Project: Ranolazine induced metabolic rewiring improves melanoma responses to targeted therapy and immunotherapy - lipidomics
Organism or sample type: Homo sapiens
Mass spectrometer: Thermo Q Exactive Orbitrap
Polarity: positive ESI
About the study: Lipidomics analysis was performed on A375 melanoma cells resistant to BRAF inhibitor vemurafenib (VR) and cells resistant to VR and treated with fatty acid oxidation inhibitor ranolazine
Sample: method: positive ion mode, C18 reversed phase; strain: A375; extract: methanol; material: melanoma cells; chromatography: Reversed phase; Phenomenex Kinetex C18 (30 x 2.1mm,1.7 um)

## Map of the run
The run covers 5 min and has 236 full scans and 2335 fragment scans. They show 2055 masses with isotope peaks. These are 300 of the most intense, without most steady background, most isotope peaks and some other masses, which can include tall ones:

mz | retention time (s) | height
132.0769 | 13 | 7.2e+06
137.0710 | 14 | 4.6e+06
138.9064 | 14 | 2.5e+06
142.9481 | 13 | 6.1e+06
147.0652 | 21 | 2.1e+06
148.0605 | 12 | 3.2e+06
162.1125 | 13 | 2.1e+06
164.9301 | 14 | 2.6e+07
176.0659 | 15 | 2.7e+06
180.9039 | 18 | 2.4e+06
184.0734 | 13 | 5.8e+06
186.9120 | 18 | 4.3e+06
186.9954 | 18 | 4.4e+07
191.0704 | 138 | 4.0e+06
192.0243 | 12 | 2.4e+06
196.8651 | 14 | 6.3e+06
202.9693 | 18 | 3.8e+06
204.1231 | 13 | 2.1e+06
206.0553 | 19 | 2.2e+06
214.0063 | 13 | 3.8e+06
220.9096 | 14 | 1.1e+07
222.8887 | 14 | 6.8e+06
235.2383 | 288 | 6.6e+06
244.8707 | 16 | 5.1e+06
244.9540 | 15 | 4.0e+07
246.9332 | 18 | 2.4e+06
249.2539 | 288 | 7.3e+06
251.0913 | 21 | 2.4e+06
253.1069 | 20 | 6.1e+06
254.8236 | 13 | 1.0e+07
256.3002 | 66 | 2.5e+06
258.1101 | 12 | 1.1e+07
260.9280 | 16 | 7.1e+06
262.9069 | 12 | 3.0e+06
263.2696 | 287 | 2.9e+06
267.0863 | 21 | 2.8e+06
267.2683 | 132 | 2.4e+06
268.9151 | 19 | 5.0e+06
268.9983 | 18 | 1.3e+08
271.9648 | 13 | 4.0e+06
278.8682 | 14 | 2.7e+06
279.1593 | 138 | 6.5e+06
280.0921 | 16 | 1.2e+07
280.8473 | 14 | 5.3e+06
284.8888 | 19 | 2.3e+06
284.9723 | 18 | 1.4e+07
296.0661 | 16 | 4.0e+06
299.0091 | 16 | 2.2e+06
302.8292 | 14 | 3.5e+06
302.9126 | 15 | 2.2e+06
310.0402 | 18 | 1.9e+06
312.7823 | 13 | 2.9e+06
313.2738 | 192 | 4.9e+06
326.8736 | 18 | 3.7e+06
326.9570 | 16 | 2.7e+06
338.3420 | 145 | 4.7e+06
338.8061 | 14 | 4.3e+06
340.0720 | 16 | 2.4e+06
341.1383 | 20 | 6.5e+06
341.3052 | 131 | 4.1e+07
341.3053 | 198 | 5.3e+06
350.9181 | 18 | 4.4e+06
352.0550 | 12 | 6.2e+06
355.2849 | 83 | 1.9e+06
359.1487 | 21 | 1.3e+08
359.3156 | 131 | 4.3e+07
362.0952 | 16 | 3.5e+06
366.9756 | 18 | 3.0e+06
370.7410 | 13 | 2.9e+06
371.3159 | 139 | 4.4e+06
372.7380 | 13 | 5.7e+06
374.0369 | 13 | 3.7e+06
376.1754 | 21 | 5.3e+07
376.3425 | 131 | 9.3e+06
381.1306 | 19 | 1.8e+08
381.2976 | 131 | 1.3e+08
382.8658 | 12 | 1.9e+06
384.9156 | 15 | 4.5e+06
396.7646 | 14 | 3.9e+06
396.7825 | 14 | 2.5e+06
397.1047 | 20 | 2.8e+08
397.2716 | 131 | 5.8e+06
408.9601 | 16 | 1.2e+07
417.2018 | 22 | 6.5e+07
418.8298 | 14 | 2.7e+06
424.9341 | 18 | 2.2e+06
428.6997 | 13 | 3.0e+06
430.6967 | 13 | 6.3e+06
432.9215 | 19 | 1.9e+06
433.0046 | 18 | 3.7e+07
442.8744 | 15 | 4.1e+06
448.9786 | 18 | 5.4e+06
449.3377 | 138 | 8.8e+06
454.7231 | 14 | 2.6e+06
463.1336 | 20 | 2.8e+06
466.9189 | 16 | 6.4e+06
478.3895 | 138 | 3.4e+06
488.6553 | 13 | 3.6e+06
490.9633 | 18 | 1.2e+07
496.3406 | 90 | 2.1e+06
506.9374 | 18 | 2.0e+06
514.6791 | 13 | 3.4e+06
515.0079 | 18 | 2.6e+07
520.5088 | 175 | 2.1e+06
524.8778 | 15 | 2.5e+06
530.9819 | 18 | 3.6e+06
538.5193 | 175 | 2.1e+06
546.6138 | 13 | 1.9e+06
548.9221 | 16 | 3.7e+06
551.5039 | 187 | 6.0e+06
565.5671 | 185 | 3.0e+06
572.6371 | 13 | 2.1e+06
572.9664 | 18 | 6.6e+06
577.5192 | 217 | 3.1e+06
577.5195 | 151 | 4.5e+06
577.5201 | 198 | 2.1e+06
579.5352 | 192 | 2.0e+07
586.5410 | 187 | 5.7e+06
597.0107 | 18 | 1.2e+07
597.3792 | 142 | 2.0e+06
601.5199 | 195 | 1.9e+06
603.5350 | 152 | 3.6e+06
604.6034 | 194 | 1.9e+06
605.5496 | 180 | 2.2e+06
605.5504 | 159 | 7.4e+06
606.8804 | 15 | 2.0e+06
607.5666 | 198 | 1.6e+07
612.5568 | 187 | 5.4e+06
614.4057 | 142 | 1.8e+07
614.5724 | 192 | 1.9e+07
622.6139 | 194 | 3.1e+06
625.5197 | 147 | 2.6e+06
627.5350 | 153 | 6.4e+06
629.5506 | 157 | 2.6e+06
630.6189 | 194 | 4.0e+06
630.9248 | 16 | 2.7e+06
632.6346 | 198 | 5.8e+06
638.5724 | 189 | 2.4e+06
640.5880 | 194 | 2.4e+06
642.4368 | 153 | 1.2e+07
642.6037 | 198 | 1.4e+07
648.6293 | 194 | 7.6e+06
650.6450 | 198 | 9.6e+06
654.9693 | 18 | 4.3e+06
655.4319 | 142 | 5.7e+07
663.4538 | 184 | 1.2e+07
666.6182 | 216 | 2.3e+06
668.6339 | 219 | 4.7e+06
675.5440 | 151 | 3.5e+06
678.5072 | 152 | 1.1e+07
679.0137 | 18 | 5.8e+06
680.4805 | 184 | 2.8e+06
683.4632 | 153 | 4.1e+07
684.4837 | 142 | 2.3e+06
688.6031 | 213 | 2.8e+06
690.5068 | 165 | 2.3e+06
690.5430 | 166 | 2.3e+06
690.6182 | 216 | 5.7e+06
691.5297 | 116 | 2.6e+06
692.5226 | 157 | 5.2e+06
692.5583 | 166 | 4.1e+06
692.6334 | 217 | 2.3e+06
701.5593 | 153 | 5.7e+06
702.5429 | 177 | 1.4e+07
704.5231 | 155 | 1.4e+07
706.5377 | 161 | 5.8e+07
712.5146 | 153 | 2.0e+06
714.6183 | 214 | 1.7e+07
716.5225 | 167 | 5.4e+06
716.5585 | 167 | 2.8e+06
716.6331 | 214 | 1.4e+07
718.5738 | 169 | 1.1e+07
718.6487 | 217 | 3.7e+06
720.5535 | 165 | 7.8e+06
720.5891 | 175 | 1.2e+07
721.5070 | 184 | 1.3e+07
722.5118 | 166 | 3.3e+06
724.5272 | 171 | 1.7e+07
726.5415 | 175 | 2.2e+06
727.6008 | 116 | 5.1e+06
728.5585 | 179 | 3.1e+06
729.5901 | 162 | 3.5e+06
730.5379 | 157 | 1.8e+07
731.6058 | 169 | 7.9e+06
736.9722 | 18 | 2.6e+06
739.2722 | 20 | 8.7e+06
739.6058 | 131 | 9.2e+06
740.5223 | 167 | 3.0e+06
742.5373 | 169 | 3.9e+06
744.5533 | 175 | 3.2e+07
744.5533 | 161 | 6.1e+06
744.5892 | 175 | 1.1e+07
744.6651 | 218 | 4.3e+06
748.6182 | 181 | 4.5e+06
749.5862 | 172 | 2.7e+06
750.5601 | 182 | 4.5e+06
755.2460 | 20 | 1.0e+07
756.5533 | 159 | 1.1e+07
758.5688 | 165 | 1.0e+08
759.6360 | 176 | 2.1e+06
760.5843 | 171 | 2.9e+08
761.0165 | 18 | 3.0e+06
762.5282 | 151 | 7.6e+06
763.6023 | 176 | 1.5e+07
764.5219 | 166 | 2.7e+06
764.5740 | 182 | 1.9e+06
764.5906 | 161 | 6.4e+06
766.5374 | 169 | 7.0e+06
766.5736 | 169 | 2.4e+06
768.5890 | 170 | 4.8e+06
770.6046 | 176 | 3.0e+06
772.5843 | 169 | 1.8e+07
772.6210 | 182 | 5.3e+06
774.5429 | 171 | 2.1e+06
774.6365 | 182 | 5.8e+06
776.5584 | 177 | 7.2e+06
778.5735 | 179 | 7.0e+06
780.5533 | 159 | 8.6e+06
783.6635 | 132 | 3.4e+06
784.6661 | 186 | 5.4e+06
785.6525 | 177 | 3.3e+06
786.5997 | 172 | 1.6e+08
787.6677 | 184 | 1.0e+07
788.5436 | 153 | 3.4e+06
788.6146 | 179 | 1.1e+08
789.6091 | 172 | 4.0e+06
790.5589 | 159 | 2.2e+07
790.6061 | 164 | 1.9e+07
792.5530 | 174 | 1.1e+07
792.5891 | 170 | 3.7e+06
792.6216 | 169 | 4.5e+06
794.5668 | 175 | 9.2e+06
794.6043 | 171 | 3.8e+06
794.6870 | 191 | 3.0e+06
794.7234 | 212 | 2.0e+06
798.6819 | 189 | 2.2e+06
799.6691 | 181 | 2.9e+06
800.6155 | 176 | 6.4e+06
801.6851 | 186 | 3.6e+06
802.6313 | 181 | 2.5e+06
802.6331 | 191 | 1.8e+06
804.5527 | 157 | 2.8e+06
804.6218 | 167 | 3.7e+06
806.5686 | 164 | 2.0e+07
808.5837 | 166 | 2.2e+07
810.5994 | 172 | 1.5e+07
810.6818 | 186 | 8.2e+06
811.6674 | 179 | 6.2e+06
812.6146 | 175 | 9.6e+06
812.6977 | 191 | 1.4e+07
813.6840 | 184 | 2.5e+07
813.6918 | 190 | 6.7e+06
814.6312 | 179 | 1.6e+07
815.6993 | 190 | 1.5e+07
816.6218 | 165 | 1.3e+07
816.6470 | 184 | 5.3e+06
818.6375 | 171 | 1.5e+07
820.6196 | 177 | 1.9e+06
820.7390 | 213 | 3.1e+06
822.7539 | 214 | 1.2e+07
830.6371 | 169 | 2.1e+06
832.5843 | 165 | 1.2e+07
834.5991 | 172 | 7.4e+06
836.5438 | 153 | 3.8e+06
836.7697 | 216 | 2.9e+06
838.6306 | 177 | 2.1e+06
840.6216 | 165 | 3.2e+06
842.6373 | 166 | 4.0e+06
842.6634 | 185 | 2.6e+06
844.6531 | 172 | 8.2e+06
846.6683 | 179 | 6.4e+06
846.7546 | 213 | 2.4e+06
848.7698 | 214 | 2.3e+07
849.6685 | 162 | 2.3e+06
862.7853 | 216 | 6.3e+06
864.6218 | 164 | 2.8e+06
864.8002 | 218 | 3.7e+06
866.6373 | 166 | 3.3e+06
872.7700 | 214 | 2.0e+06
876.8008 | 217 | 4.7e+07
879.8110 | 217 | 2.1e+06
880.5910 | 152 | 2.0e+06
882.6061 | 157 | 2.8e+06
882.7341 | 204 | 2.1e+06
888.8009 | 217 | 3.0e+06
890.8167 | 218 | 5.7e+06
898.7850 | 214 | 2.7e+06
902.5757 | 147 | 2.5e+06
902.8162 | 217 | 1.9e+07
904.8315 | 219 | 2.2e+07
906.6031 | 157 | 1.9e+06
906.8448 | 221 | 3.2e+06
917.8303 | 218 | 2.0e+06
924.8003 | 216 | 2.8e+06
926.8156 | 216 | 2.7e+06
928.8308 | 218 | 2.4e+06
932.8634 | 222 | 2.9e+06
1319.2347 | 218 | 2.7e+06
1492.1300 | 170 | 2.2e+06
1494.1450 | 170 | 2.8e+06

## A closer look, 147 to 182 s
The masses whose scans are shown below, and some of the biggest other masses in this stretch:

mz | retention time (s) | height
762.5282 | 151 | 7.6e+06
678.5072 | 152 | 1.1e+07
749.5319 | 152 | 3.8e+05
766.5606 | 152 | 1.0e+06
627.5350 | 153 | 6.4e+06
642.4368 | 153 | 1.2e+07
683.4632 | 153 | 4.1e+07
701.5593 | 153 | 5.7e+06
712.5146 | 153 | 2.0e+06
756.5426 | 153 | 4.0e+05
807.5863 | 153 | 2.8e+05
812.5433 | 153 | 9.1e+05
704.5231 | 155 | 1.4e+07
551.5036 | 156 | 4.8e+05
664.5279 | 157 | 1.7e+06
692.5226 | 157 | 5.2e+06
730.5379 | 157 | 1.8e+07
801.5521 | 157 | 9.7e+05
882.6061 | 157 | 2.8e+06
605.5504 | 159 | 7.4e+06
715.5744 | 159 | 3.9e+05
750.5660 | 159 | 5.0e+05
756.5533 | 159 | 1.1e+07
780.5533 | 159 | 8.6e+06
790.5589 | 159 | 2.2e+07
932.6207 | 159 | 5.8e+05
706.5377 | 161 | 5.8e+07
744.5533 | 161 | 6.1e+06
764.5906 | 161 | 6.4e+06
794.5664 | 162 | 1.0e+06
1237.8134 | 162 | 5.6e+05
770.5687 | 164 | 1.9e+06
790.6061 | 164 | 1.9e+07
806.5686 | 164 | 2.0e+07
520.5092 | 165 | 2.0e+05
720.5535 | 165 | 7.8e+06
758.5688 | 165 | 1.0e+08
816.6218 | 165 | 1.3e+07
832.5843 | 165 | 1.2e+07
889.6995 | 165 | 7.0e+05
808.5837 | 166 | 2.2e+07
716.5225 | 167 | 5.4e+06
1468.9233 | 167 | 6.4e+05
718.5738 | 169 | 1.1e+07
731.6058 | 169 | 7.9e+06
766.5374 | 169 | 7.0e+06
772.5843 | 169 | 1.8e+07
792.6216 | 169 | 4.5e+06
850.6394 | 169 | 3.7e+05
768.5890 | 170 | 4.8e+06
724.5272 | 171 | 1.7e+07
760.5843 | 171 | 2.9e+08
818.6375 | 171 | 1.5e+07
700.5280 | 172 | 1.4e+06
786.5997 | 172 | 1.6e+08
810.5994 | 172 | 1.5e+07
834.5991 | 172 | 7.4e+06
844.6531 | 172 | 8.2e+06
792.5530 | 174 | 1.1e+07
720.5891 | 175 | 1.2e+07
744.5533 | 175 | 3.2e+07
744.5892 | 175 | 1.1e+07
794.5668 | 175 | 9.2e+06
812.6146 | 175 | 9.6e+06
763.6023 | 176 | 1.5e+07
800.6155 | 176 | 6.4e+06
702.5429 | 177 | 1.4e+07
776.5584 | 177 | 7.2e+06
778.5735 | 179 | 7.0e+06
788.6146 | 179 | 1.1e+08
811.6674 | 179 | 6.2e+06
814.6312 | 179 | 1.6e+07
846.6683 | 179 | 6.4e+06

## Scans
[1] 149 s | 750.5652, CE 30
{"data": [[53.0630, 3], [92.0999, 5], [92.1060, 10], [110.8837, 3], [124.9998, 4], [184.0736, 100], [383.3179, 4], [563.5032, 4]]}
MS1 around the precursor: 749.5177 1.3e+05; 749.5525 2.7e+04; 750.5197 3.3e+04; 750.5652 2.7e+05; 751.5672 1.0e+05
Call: Ion formula probably C40H81NO9P+. Confidence 0.85.
Assigned peaks:
- 124.9998 C2H6O4P+
- 184.0736 C5H15NO4P+
- 383.3179 C23H43O4+

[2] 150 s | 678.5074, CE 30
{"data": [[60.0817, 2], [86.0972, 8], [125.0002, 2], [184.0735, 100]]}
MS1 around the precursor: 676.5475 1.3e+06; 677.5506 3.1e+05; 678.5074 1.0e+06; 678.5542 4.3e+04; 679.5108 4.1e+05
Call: Ion C36H73NO8P+, likely [M+H]+ of C36H72NO8P; structure open. Confidence 1.00.
Assigned peaks:
- 86.0972 C5H12N+
- 184.0735 C5H15NO4P+

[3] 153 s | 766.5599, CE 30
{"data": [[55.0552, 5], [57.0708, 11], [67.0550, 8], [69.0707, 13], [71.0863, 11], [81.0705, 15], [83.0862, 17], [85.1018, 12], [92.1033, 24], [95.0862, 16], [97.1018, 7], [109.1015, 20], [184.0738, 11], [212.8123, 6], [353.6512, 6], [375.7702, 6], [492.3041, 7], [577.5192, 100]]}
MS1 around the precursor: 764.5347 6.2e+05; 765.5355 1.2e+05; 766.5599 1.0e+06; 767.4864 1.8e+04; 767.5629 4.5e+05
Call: Fragments are those of a phosphatidylglycerol (or its isomer BMP). Mass fits PG 34:1, C40H77O10P, as [M+NH4]+. Sum composition; the individual chains are not resolved.
Assigned peaks:
- 55.0552 C4H7+
- 57.0708 C4H9+
- 67.0550 C5H7+
- 69.0707 C5H9+
- 71.0863 C5H11+
- 81.0705 C6H9+
- 83.0862 C6H11+
- 85.1018 C6H13+
- 95.0862 C7H11+
- 97.1018 C7H13+
- 109.1015 C8H13+

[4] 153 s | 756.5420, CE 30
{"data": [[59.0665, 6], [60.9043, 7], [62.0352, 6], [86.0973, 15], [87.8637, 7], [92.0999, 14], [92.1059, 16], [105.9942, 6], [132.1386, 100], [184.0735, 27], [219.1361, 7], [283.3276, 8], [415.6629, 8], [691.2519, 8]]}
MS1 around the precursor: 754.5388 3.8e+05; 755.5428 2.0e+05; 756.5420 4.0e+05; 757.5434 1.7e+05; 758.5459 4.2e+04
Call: Small ions: 132.1386 C7H18NO+, 86.0973 C5H12N+.

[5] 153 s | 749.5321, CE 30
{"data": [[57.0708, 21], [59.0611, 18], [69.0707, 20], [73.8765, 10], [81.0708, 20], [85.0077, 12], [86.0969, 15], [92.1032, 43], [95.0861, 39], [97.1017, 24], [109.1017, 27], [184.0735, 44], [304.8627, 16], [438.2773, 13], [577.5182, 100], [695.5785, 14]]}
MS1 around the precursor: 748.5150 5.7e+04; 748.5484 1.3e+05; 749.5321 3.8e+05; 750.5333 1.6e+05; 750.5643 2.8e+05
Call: Elutes with scan 3, and together they fit one molecule, C40H77O10P, as [M+NH4]+ there and [M+H]+ here. Going by this scan only: Small ions: 109.1017 C8H13+, 97.1017 C7H13+, 95.0861 C7H11+, 86.0969 C5H12N+, 81.0708 C6H9+, 69.0707 C5H9+, 59.0611 C2H7N2+, 57.0708 C4H9+.

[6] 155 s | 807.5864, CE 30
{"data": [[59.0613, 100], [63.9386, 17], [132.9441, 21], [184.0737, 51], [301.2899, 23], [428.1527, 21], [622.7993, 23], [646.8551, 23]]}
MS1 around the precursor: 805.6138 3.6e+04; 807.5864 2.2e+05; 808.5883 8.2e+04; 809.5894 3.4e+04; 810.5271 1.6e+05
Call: Tentatively the lipid PC 34:2;O2 (C42H80NO10P, [M+NH4]+). Confidence 0.63.
Assigned peaks:
- 59.0613 C2H7N2+
- 184.0737 C5H15NO4P+
- 301.2899 C22H37+

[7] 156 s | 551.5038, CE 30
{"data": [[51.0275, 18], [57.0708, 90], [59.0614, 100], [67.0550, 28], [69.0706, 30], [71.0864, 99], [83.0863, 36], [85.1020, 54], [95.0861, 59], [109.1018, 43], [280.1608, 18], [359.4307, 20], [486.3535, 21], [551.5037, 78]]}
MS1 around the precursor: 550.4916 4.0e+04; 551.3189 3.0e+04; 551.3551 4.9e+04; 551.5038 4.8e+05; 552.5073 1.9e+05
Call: The ion is C35H67O4+. Confidence 1.00.
Assigned peaks:
- 57.0708 C4H9+
- 67.0550 C5H7+
- 69.0706 C5H9+
- 71.0864 C5H11+
- 83.0863 C6H11+
- 85.1020 C6H13+
- 95.0861 C7H11+
- 109.1018 C8H13+
- 551.5037 C35H67O4+ precursor

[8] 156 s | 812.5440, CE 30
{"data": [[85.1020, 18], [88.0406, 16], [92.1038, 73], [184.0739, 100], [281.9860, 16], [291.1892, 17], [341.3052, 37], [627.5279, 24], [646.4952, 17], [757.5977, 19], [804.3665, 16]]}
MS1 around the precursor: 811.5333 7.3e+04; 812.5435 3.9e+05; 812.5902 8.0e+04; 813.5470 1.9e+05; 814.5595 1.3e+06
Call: Elutes with scan 6, and together they fit one molecule, C42H80NO10P, as [M+NH4]+ there and [M+Na]+ here. From this scan alone: Ion formula probably C44H79NO10P+.

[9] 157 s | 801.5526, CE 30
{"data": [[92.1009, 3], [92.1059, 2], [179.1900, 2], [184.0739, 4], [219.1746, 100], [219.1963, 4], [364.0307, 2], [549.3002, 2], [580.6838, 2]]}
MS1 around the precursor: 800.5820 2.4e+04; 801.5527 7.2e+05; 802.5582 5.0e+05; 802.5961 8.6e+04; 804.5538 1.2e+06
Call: Likely Irganox 3114, CC(C)(C)c1cc(Cn2c(=O)n(Cc3cc(C(C)(C)C)c(O)c(C(C)(C)C)c3)c(=O)n(Cc3cc(C(C)(C)C)c(O)c(C(C)(C)C)c3)c2=O)cc(C(C)(C)C)c1O (C48H69N3O6, [M+NH4]+). This scan alone may not settle the call. Confidence 0.76.
Assigned peaks:
- 219.1746 C13H21N3+•
- 219.1963 C12H27O3+
Ranked candidates for C48H69N3O6 [M+NH4]+:
- Irganox 3114, CC(C)(C)c1cc(Cn2c(=O)n(Cc3cc(C(C)(C)C)c(O)c(C(C)(C)C)c3)c(=O)n(Cc3cc(C(C)(C)C)c(O)c(C(C)(C)C)c3)c2=O)cc(C(C)(C)C)c1O: 76%
- something else: 24%

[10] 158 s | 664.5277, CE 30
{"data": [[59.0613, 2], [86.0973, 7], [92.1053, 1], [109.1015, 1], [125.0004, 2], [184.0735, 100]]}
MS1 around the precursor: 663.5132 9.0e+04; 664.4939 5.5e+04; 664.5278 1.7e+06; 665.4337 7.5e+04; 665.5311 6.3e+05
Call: [M+H]+ of PC O-28:0, C36H74NO7P (rule-based lipid annotation). Sum composition; the individual chains are not resolved.
Assigned peaks:
- 86.0973 C5H12N+
- 184.0735 C5H15NO4P+

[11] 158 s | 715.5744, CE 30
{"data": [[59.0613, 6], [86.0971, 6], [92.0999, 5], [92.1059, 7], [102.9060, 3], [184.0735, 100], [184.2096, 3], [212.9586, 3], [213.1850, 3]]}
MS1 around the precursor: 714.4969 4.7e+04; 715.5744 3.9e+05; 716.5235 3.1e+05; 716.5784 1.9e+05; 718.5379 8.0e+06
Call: Fragments are those of a sphingomyelin. Mass fits SM 35:2;O2, C40H79N2O6P, as [M+H]+. Only the total of carbons and double bonds is known.
Assigned peaks:
- 59.0613 C2H7N2+
- 86.0971 C5H12N+
- 184.0735 C5H15NO4P+

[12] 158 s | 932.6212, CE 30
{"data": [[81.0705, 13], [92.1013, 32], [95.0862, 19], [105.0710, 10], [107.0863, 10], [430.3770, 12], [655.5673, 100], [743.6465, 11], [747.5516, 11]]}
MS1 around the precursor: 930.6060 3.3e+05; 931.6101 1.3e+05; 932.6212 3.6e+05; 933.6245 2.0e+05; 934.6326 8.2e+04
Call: phosphatidylinositol; PI 40:4; C49H87O13P; [M+NH4]+.
Assigned peaks:
- 81.0705 C6H9+
- 95.0862 C7H11+
- 105.0710 C8H9+
- 107.0863 C8H11+
- 655.5673 C43H75O4+

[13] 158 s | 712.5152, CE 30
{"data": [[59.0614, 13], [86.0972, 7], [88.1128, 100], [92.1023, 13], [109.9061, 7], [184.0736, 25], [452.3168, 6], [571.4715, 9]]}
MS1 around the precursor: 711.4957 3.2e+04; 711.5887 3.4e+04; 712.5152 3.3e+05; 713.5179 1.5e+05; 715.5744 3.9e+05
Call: Small ions: 88.1128 C5H14N+, 86.0972 C5H12N+, 59.0614 C2H7N2+.

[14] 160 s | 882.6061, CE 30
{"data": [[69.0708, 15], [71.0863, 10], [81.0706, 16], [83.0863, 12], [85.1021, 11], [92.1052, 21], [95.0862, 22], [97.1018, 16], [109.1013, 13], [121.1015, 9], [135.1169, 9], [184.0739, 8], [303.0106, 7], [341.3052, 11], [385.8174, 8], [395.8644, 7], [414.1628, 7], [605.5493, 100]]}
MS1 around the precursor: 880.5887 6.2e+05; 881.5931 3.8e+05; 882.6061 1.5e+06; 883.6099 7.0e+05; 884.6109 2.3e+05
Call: Ion formula probably C45H89NO13P+.

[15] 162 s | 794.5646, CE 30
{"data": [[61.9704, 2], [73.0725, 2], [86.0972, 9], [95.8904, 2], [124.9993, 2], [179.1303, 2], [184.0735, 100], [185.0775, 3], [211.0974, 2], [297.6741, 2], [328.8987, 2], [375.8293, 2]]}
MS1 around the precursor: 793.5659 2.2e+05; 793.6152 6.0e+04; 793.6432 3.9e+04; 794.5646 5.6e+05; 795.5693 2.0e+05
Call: Ion formula probably C45H79NO8P+.

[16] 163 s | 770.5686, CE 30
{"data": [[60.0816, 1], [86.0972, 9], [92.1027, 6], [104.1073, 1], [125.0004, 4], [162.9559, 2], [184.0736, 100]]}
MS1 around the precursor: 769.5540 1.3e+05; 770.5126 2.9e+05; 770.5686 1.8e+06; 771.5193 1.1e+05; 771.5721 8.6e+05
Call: Ion formula probably C43H81NO8P+. Confidence 0.81.
Assigned peaks:
- 86.0972 C5H12N+
- 184.0736 C5H15NO4P+

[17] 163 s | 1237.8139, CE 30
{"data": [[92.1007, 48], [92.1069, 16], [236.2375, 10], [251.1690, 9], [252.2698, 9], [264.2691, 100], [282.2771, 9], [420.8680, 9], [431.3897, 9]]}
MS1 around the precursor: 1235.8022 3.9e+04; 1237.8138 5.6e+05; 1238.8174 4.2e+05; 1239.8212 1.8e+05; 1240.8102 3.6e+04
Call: Tentatively GM3 d18:1/22:0, CCCCCCCCCCCCCC=CC(O)C(COC1OC(CO)C(OC2OC(CO)C(O)C(OC3(C(=O)O)CC(O)C(NC(C)=O)C(C(O)C(O)CO)O3)C2O)C(O)C1O)NC(=O)CCCCCCCCCCCCCCCCCCCCC or a related isomer (C63H116N2O21, [M+H]+). Confidence 0.51.
Assigned peaks:
- 252.2698 C17H34N+
- 264.2691 C18H34N+
- 431.3897 C29H51O2+
Ranked candidates for C63H116N2O21 [M+H]+:
- GM3 d18:1/22:0, CCCCCCCCCCCCCC=CC(O)C(COC1OC(CO)C(OC2OC(CO)C(O)C(OC3(C(=O)O)CC(O)C(NC(C)=O)C(C(O)C(O)CO)O3)C2O)C(O)C1O)NC(=O)CCCCCCCCCCCCCCCCCCCCC: 21%
- GM3 d20:1/20:0, CCCCCCCCCCCCCCCC=CC(O)C(COC1OC(CO)C(OC2OC(CO)C(O)C(OC3(C(=O)O)CC(O)C(NC(C)=O)C(C(O)C(O)CO)O3)C2O)C(O)C1O)NC(=O)CCCCCCCCCCCCCCCCCCC: 5%
- something else: 74%

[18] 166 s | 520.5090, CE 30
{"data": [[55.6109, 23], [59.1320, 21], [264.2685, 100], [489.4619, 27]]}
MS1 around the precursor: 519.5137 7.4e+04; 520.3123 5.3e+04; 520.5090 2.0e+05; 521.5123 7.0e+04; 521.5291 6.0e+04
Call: Ion formula probably C34H66NO2+. This ion alone may not settle the call.

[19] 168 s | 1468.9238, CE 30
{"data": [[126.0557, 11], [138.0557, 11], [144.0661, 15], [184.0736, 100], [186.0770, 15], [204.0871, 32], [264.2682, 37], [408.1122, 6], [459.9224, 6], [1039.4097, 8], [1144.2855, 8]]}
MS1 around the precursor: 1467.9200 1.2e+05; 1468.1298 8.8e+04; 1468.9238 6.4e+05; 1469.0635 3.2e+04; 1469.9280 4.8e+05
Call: Small ions: 144.0661 C6H10NO3+, 138.0557 C7H8NO2+, 126.0557 C6H8NO2+.

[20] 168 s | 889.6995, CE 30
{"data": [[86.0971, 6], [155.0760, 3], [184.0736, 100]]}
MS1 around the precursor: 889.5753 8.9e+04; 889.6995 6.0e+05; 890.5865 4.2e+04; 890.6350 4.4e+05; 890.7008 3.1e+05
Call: Tentatively the lipid PS O-43:2 (C49H94NO9P, [M+NH4]+). This scan alone may not settle the call. Confidence 0.69.
Assigned peaks:
- 86.0971 C5H12N+
- 184.0736 C5H15NO4P+

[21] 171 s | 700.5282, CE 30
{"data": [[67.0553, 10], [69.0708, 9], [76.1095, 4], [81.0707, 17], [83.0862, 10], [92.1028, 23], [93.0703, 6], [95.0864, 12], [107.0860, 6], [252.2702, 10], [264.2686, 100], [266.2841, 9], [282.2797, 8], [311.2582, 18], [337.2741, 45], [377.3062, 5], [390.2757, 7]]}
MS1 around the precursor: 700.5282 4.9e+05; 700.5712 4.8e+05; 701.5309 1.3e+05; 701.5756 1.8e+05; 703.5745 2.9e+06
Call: The ion is C39H75NO7P+.

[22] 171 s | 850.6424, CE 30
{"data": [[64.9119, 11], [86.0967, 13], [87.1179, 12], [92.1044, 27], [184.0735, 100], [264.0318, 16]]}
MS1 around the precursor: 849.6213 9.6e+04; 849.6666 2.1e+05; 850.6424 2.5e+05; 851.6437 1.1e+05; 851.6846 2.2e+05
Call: Small ions: 87.1179 C6H15+, 86.0967 C5H12N+.

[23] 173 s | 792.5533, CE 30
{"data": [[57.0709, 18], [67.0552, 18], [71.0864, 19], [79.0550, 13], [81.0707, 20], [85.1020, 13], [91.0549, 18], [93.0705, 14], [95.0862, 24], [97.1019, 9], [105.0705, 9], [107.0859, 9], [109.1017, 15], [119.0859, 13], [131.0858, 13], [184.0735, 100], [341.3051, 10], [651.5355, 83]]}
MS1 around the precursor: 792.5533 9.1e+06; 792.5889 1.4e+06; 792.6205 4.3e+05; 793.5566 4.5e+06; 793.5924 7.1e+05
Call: Ion formula probably C45H79NO8P+. Confidence 0.85.
Assigned peaks:
- 57.0709 C4H9+
- 67.0552 C5H7+
- 71.0864 C5H11+
- 79.0550 C6H7+
- 81.0707 C6H9+
- 85.1020 C6H13+
- 91.0549 C7H7+
- 93.0705 C7H9+
- 95.0862 C7H11+
- 97.1019 C7H13+
- 105.0705 C8H9+
- 107.0859 C8H11+
- 109.1017 C8H13+
- 119.0859 C9H11+
- 131.0858 C10H11+
- 184.0735 C5H15NO4P+

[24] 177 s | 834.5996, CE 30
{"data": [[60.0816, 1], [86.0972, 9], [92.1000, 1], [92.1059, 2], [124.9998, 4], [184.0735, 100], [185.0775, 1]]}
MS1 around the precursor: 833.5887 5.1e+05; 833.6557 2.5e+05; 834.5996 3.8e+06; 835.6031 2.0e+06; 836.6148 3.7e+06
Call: Lipid PC 40:6 (C48H84NO8P, [M+H]+); chains and positions are not fixed. Confidence 0.98.
Assigned peaks:
- 86.0972 C5H12N+
- 124.9998 C2H6O4P+
- 184.0735 C5H15NO4P+

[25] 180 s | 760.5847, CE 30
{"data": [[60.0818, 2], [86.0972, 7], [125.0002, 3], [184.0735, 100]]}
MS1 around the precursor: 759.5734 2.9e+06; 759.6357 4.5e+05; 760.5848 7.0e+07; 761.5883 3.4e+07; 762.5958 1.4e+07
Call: Ion C42H83NO8P+, likely [M+H]+ of C42H82NO8P; structure open. Confidence 0.94.
Assigned peaks:
- 86.0972 C5H12N+
- 184.0735 C5H15NO4P+

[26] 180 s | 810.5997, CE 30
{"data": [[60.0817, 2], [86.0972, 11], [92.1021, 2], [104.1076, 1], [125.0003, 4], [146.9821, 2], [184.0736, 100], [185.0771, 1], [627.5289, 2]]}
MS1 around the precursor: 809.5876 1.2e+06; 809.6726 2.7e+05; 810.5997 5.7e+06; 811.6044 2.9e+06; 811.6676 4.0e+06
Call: Ion C46H85NO8P+, likely [M+H]+ of C46H84NO8P; structure open. Confidence 0.94.
Assigned peaks:
- 86.0972 C5H12N+
- 125.0003 C2H6O4P+
- 184.0736 C5H15NO4P+

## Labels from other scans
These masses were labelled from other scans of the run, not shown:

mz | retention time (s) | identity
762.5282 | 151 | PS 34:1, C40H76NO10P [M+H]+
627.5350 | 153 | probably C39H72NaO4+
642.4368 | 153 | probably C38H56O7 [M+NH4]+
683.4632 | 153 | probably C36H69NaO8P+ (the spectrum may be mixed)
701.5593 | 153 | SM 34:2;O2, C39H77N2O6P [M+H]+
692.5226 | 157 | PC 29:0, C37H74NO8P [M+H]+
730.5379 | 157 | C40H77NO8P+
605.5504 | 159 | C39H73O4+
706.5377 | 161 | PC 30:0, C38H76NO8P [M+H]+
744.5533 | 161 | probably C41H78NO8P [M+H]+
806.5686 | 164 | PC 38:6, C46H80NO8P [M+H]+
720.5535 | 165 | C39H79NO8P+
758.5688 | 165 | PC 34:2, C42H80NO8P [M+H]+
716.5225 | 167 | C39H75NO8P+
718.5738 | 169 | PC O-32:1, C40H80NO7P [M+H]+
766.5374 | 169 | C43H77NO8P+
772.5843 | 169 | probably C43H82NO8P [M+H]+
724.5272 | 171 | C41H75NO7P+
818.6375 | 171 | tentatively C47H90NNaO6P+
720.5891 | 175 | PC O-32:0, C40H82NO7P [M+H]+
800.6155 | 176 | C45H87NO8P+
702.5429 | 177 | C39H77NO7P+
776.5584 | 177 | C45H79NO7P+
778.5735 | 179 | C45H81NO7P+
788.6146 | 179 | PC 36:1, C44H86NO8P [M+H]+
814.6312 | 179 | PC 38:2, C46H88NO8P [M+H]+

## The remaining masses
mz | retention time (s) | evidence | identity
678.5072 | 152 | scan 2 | probably C36H72NO8P [M+H]+
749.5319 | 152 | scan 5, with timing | probably [M+H]+ of the molecule that gives 766.5606 (PG 34:1 or its isomer BMP)
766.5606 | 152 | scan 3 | PG 34:1 or its isomer BMP, C40H77O10P [M+NH4]+
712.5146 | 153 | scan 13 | not assigned
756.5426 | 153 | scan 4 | not assigned
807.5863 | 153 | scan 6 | tentatively PC 34:2;O2, C42H80NO10P [M+NH4]+
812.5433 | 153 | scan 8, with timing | tentatively C44H79NO10P+, though it may just be [M+Na]+ of the molecule that gives 807.5863 (tentatively PC 34:2;O2)
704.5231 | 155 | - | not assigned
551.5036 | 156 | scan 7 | C35H67O4+
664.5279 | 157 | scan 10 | PC O-28:0, C36H74NO7P [M+H]+
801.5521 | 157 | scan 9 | likely Irganox 3114, C48H69N3O6 [M+NH4]+, usually a lab contaminant
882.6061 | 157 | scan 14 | tentatively C45H89NO13P+
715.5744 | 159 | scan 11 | SM 35:2;O2, C40H79N2O6P [M+H]+
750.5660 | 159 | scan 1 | tentatively C40H81NO9P+
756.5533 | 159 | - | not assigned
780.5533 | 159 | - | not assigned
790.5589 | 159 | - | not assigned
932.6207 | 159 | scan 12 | PI 40:4, C49H87O13P [M+NH4]+
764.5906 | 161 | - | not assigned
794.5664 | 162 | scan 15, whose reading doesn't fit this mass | not assigned
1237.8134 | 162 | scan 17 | tentatively GM3 d18:1/22:0 or an isomer, C63H116N2O21 [M+H]+
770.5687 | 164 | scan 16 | tentatively C43H81NO8P+
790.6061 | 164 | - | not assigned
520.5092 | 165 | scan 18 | tentatively C34H66NO2+
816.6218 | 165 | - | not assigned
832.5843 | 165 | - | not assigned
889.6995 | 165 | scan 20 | tentatively PS O-43:2, C49H94NO9P [M+NH4]+
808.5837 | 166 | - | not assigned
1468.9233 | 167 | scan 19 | not assigned
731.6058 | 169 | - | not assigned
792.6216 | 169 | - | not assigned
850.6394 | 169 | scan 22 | not assigned
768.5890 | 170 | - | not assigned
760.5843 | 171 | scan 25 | probably C42H82NO8P [M+H]+
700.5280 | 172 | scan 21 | probably C39H75NO7P+
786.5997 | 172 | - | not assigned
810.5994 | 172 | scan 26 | probably C46H84NO8P [M+H]+
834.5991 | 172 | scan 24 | PC 40:6, C48H84NO8P [M+H]+
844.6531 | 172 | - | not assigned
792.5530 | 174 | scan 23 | tentatively C45H79NO8P+
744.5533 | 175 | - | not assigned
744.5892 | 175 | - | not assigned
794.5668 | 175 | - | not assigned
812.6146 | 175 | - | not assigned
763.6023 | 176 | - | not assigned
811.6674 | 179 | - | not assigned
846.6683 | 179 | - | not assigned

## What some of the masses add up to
- At 152 s, 2 masses probably come from one molecule, PG 34:1 or its isomer BMP (C40H77O10P): 766.5606 [M+NH4]+ and 749.5319 [M+H]+.